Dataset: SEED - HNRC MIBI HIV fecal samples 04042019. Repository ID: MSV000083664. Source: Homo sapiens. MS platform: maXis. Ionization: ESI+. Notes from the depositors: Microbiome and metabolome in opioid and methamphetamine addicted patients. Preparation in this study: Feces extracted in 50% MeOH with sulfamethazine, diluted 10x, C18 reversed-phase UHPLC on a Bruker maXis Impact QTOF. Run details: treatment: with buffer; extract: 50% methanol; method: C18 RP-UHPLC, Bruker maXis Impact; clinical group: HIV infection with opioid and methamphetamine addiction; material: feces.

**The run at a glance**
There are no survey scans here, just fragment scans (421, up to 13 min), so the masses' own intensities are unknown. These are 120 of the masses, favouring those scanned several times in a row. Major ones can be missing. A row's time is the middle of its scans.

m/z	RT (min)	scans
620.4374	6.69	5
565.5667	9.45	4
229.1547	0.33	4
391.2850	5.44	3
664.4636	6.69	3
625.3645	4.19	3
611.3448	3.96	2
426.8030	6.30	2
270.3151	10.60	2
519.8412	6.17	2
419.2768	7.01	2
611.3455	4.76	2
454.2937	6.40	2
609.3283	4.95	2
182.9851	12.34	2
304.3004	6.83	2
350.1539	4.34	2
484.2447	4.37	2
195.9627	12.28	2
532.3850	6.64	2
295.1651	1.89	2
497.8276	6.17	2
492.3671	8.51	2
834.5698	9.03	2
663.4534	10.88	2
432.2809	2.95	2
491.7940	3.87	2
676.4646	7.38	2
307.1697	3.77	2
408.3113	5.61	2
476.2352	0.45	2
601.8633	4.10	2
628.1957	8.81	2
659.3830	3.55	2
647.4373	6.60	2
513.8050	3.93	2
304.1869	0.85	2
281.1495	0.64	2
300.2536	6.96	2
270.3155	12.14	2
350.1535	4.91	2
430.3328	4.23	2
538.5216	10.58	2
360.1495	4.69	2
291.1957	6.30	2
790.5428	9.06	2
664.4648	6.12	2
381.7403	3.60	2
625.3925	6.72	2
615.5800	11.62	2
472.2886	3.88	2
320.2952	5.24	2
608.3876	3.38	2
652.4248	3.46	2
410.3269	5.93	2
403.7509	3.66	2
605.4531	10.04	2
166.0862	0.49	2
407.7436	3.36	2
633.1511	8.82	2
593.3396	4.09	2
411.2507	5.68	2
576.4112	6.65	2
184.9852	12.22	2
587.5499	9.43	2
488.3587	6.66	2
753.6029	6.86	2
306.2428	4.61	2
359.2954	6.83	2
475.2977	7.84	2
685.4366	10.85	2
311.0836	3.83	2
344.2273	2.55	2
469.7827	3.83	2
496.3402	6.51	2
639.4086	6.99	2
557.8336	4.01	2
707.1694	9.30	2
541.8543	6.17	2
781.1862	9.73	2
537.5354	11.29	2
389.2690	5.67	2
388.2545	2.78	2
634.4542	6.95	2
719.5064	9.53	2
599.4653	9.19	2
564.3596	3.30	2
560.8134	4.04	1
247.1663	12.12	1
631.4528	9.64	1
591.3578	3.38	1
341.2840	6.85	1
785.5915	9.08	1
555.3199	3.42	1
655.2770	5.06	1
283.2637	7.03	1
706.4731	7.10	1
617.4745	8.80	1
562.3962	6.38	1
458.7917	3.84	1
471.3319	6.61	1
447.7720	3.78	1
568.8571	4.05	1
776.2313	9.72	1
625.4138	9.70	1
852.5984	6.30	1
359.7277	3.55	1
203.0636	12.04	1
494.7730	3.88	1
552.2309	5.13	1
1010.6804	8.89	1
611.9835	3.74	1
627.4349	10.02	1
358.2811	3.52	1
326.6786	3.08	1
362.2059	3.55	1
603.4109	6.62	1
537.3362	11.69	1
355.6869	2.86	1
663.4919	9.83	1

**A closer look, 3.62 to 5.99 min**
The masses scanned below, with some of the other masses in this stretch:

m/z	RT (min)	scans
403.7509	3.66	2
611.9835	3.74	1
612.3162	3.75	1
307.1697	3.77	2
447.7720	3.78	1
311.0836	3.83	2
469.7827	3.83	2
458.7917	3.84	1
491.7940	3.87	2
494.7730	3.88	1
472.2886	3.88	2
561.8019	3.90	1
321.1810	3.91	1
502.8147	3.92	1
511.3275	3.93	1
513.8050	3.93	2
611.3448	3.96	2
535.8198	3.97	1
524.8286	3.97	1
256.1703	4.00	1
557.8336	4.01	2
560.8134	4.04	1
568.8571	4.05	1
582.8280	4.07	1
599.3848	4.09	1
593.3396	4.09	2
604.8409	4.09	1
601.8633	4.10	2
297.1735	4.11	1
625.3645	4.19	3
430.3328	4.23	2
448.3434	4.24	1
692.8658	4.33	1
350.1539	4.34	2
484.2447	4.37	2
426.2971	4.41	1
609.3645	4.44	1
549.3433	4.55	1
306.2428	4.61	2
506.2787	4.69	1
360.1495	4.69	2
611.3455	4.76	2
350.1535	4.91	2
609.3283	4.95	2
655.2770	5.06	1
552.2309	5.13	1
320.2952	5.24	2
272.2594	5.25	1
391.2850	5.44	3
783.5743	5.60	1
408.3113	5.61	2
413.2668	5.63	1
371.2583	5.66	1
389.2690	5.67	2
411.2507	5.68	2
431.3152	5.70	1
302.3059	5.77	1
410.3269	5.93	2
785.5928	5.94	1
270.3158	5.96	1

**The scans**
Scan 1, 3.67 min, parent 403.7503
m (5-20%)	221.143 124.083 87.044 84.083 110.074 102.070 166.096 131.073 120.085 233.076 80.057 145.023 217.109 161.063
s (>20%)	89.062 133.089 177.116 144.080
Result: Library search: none. No confident formula. Fragments with one fitting formula: 144.080 C10H10N+, 87.044 C4H7O2+.

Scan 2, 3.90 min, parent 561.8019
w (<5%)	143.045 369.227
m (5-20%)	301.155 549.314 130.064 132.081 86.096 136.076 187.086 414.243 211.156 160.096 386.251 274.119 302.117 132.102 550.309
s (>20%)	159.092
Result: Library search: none. No confident formula. Fragments with one fitting formula: 159.092 C10H11N2+, 136.076 C8H10NO+, 132.102 C6H14NO2+, 86.096 C5H12N+. Commonly read as 159.092 (tryptophan immonium), though other structures fit.

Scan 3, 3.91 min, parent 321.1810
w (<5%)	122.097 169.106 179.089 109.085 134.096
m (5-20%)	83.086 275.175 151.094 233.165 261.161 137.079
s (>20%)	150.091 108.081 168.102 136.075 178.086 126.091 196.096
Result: Fragment formulas: 168.102 C9H14NO2+, 150.091 C9H12NO+, 136.075 C8H10NO+, 108.081 C7H10N+. C17H25N2O4+; most likely C17H24N2O4 as [M+H]+. No structure assigned. Confidence 0.91.

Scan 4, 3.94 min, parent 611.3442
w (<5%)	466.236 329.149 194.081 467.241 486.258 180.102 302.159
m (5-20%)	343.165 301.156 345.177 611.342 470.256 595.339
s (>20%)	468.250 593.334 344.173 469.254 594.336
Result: Fragments: 593.334 C33H45N4O6+, 468.250 C26H34N3O5+. C33H47N4O7+; most likely C33H46N4O7 as [M+H]+. No structure assigned. Confidence 0.99.
Ranked candidates for C33H46N4O7 [M+H]+:
- CCC1C(C=C2NC(Cc3[nH]c(CC4NC(=O)C(C(C)O)=C4C)c(C)c3CCC(=O)O)=C(CCC(=O)O)C2C)NC(=O)C1C 0.06
- CC=C1C(O)NC(Cc2[nH]c(C=c3[nH]c(=C(O)C4NC(=O)C(C)C4CC)c(C)c3CCC(=O)O)c(CCC(=O)O)c2C)C1C 0.06
- not listed 0.88

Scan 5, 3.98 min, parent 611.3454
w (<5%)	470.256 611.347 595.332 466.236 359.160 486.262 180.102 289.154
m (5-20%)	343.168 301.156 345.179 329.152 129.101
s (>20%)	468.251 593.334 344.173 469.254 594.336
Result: Assigned ions: 593.334 C33H45N4O6+, 343.168 C24H23O2+. C33H47N4O7+; most likely C33H46N4O7 as [M+H]+. No structure assigned. Confidence 0.98.
Ranked candidates for C33H46N4O7 [M+H]+:
- CCC1C(C=C2NC(Cc3[nH]c(CC4NC(=O)C(C(C)O)=C4C)c(C)c3CCC(=O)O)=C(CCC(=O)O)C2C)NC(=O)C1C 0.06
- CC=C1C(O)NC(Cc2[nH]c(C=c3[nH]c(=C(O)C4NC(=O)C(C)C4CC)c(C)c3CCC(=O)O)c(CCC(=O)O)c2C)C1C 0.06
- not listed 0.88

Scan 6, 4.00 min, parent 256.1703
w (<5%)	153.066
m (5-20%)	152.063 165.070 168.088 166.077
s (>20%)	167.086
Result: Composition C17H22NO+; not identified further. Confidence 1.00. Class: Benzene and substituted derivatives.

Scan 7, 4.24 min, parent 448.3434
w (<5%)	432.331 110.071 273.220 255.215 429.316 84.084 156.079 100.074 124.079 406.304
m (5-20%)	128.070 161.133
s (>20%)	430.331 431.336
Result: Peaks explained: 430.331 C27H44NO3+, 128.070 C6H10NO2+. Composition C27H46NO4+; not identified further. Confidence 1.00. Class: Steroids and steroid derivatives.

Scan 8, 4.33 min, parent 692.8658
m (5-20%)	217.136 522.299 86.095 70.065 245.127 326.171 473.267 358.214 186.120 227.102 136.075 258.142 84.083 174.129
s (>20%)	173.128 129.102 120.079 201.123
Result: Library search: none. No confident formula. Fragments with one fitting formula: 173.128 C8H17N2O2+, 129.102 C6H13N2O+, 70.065 C4H8N+.

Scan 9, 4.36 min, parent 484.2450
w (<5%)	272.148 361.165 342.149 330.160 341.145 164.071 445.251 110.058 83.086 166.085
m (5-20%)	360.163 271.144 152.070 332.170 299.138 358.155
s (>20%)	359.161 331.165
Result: Fragments: 359.161 C19H23N2O5+, 331.165 C18H23N2O4+, 271.144 C16H19N2O2+. Composition C26H34N3O6+; not identified further. Confidence 0.98. Class: Tetrapyrroles and derivatives.

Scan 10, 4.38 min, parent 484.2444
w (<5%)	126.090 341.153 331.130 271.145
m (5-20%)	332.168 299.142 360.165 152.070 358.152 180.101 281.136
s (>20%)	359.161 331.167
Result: Fragment formulas: 359.161 C19H23N2O5+, 180.101 C10H14NO2+, 152.070 C8H10NO2+. Composition C26H34N3O6+; not identified further. Confidence 0.98. Class: Tetrapyrroles and derivatives.

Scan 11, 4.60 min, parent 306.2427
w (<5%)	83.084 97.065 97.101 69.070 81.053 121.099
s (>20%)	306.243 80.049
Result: Composition C19H32NO2+; not identified further. Confidence 1.00.

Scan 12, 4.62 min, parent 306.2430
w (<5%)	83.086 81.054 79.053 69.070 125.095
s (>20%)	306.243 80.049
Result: Peaks explained: 83.086 C6H11+, 80.049 C5H6N+. Composition C19H32NO2+; not identified further. Confidence 1.00.

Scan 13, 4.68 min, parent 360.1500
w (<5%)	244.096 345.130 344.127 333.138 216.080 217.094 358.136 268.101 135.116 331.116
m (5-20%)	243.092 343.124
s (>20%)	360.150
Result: Assigned ions: 343.124 C25H15N2+, 333.138 C24H17N2+, 243.092 C17H11N2+. C25H18N3+; most likely C25H17N3 as [M+H]+. No structure assigned. Confidence 0.99.
Ranked candidates for C25H17N3 [M+H]+:
- Turbomycin A, C1=Nc2ccccc2C1=C(c1c[nH]c2ccccc12)c1c[nH]c2ccccc12 0.25
- 2,3-bis(1H-indol-3-yl)quinoline, c1ccc2nc(-c3c[nH]c4ccccc34)c(-c3c[nH]c4ccccc34)cc2c1 0.05
- 2-[bis(1H-indol-2-yl)methylidene]indole, C1=c2ccccc2=NC1=C(c1cc2ccccc2[nH]1)c1cc2ccccc2[nH]1 0.04
- not listed 0.66

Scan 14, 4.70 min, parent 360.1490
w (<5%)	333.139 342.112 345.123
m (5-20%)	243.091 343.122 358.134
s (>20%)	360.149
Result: Assigned ions: 343.122 C25H15N2+, 333.139 C24H17N2+, 243.091 C17H11N2+. C25H18N3+; most likely C25H17N3 as [M+H]+. No structure assigned. Confidence 0.96.
Ranked candidates for C25H17N3 [M+H]+:
- Turbomycin A, C1=Nc2ccccc2C1=C(c1c[nH]c2ccccc12)c1c[nH]c2ccccc12 0.25
- 2,3-bis(1H-indol-3-yl)quinoline, c1ccc2nc(-c3c[nH]c4ccccc34)c(-c3c[nH]c4ccccc34)cc2c1 0.05
- 2-[bis(1H-indol-2-yl)methylidene]indole, C1=c2ccccc2=NC1=C(c1cc2ccccc2[nH]1)c1cc2ccccc2[nH]1 0.04
- not listed 0.66

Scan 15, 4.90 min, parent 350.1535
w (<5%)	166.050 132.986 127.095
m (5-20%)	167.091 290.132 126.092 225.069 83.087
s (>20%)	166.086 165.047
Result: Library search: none. No confident formula. Losses from the precursor: C2H4O2 to 290.132. Fragments with one fitting formula: 166.086 C9H12NO2+, 126.092 C7H12NO+.

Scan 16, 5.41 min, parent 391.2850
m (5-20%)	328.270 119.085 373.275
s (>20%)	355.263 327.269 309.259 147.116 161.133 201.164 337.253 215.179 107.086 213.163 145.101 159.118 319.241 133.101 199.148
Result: Fragment formulas: 355.263 C24H35O2+, 201.164 C15H21+, 161.133 C12H17+, 147.116 C11H15+. 12-Ketolithocholic acid, C24H38O4, [M+H]+, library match (level 2). SMILES CC(CCC(=O)O)C1CCC2C3CCC4CC(O)CCC4(C)C3CC(=O)C12C

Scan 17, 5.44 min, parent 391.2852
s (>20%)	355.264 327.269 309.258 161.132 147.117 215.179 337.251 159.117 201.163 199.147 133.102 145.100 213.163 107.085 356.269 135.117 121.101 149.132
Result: Peaks explained: 355.264 C24H35O2+, 309.258 C23H33+. C24H38O4, seen as [M+H]+. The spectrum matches 12-Ketolithocholic acid, CC(CCC(=O)O)C1CCC2C3CCC4CC(O)CCC4(C)C3CC(=O)C12C (MSI level 2). Compound class: Steroids and steroid derivatives.

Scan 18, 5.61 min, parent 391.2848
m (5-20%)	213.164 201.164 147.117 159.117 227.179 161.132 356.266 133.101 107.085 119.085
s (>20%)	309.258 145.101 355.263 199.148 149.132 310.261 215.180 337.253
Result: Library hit: 12-Ketolithocholic acid; C24H38O4; [M+H]+; CC(CCC(=O)O)C1CCC2C3CCC4CC(O)CCC4(C)C3CC(=O)C12C. (Steroids and steroid derivatives)

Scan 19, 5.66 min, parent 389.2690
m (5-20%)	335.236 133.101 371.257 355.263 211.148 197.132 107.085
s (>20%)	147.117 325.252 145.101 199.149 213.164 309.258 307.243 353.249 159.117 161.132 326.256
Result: Peaks explained: 325.252 C23H33O+, 147.117 C11H15+. Composition C24H37O4+; not identified further. Confidence 1.00. Class: Steroids and steroid derivatives.

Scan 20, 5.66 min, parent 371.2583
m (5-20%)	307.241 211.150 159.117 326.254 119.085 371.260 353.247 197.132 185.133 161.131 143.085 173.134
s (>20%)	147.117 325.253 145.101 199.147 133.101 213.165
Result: Fragments: 325.253 C23H33O+, 199.147 C15H19+, 147.117 C11H15+, 145.101 C11H13+. Composition C24H35O3+; not identified further. Confidence 1.00. Class: Steroids and steroid derivatives.
Ranked candidates for C24H34O3 [M+H]+:
- CC(CCC(=O)O)C1CCC2C3C=CC4C=CCCC4(C)C3CC(=O)C12C (in silico) 0.10
- 3-Oxo-5beta-chola-8(14),11-dien-24-oic Acid, CC(CCC(=O)O)C1CCC2=C3CCC4CC(=O)CCC4(C)C3C=CC21C 0.04
- not listed 0.86

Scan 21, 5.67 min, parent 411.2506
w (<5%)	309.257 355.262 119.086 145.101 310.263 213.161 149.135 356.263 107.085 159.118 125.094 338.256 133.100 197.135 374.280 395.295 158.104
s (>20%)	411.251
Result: Assigned product ions: 355.262 C22H36NaO2+, 309.257 C23H33+, 119.086 C9H11+. Composition C24H36NaO4+; not identified further. Confidence 0.95.

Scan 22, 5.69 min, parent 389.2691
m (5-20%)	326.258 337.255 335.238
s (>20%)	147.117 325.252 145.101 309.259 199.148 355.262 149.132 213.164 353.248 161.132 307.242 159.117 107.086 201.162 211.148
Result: Assigned ions: 325.252 C23H33O+, 309.259 C23H33+, 199.148 C15H19+, 149.132 C11H17+, 147.117 C11H15+, 145.101 C11H13+. Composition C24H37O4+; not identified further. Confidence 1.00. Class: Steroids and steroid derivatives.

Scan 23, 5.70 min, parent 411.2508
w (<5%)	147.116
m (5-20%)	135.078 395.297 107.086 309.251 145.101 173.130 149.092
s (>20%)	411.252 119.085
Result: Fragment formulas: 135.078 C7H12NaO+, 119.085 C9H11+, 107.086 C8H11+. C24H36NaO4+; most likely C24H36O4 as [M+Na]+. No structure assigned. Confidence 0.95.
Ranked candidates for C24H36O4 [M+Na]+:
- 3,12-Diketocholanic acid, CC(CCC(=O)O)C1CCC2C3CCC4CC(=O)CCC4(C)C3CC(=O)C12C 0.45
- 7alpha-hydroxy-3-oxochol-4-en-24-oate, CC(CCC(=O)O)C1CCC2C3C(O)CC4=CC(=O)CCC4(C)C3CCC12C 0.23
- 3,6-Diketocholanic acid, CC(CCC(=O)O)C1CCC2C3CC(=O)C4CC(=O)CCC4(C)C3CCC12C 0.08
- not listed 0.24

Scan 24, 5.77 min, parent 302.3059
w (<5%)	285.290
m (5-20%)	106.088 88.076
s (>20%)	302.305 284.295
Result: Composition C18H40NO2+; not identified further. Confidence 1.00.

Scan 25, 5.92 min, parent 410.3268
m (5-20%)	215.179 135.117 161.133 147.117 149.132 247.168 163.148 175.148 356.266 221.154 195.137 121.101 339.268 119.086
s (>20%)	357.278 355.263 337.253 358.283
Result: Assigned product ions: 357.278 C24H37O2+, 215.179 C16H23+, 135.117 C10H15+. Tentative: Deoxycholic acid (C24H40O4, [M+NH4]+), CC(CCC(=O)O)C1CCC2C3CCC4CC(O)CCC4(C)C3CC(O)C12C, or a close isomer. The isomer ChenoDeoxyCholic acid (CC(CCC(=O)O)C1CCC2C3C(O)CC4CC(O)CCC4(C)C3CCC12C) fits about as well. Belongs to Lipids and lipid-like molecules / Steroids and steroid derivatives.

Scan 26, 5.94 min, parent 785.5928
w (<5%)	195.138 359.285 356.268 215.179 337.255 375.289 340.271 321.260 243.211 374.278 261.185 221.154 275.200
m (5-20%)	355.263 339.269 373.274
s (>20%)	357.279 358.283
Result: Elutes with scan 25, and together they fit one molecule, C24H40O4, as [M+NH4]+ there and [2M+H]+ here. So this ion is probably C48H81O8+.

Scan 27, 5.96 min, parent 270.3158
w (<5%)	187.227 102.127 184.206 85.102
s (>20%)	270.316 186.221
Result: Assigned product ions: 186.221 C12H28N+, 184.206 C12H26N+, 102.127 C6H16N+. Composition C18H40N+; not identified further. Confidence 1.00. Class: Organonitrogen compounds.

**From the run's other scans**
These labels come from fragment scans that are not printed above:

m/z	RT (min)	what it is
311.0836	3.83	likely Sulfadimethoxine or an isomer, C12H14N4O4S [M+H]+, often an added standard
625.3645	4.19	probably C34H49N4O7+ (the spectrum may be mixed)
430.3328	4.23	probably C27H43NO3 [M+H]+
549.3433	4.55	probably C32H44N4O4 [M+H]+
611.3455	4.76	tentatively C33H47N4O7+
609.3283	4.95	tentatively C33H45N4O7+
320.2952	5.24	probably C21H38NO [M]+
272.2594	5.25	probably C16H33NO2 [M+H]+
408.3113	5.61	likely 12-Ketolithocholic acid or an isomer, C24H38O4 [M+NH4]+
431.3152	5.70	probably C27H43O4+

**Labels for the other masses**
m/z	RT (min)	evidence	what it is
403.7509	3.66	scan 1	no label
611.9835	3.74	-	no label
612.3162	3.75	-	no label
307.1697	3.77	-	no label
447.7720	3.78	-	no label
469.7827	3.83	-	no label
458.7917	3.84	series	probably a PEG-type polymer or detergent, in a series with steps of C2H4O
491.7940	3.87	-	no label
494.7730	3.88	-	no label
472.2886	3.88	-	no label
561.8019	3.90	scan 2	no label
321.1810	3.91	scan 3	probably C17H24N2O4 [M+H]+
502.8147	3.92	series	probably a PEG-type polymer or detergent, in a series with steps of C2H4O
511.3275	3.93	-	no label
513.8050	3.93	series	probably a PEG-type polymer or detergent, in a series with steps of C2H4O
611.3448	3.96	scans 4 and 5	probably C33H46N4O7 [M+H]+
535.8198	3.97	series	probably a PEG-type polymer or detergent, in a series with steps of C2H4O
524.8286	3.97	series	probably a PEG-type polymer or detergent, in a series with steps of C2H4O
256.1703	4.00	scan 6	C17H22NO+
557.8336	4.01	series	probably a PEG-type polymer or detergent, in a series with steps of C2H4O
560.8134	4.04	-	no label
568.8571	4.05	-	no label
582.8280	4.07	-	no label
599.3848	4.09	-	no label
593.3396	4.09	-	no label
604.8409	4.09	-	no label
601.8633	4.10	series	probably a PEG-type polymer or detergent, in a series with steps of C2H4O
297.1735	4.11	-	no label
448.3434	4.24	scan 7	C27H46NO4+
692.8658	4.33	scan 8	no label
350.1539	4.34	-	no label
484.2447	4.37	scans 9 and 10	C26H34N3O6+
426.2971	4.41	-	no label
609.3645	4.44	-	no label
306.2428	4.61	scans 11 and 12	C19H32NO2+
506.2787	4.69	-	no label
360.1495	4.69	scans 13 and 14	probably C25H17N3 [M+H]+
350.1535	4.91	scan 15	no label
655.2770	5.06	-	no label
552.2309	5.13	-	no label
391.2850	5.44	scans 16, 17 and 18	putatively 12-Ketolithocholic acid, C24H38O4 [M+H]+
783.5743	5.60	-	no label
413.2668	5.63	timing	probably [M+Na]+ of the molecule that gives 408.3113 (likely 12-Ketolithocholic acid or an isomer)
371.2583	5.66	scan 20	C24H35O3+
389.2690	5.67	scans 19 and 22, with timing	probably [M+H]+ of the molecule that gives 411.2507 (C24H36O4)
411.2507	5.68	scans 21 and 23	probably C24H36O4 [M+Na]+
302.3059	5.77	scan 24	C18H40NO2+
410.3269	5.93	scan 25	tentatively Deoxycholic acid or an isomer, C24H40O4 [M+NH4]+
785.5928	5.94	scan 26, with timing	probably [2M+H]+ of the molecule that gives 410.3269 (tentatively Deoxycholic acid or an isomer)
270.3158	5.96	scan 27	C18H40N+

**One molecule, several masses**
- At 5.61 min, 2 masses probably come from one molecule, likely 12-Ketolithocholic acid or an isomer (C24H38O4): 408.3113 [M+NH4]+ and 413.2668 [M+Na]+.
- At 5.68 min, 2 masses probably come from one molecule, C24H36O4: 411.2507 [M+Na]+ and 389.2690 [M+H]+.
- At 5.93 min, 2 masses probably come from one molecule, tentatively Deoxycholic acid or an isomer (C24H40O4): 410.3269 [M+NH4]+ and 785.5928 [2M+H]+.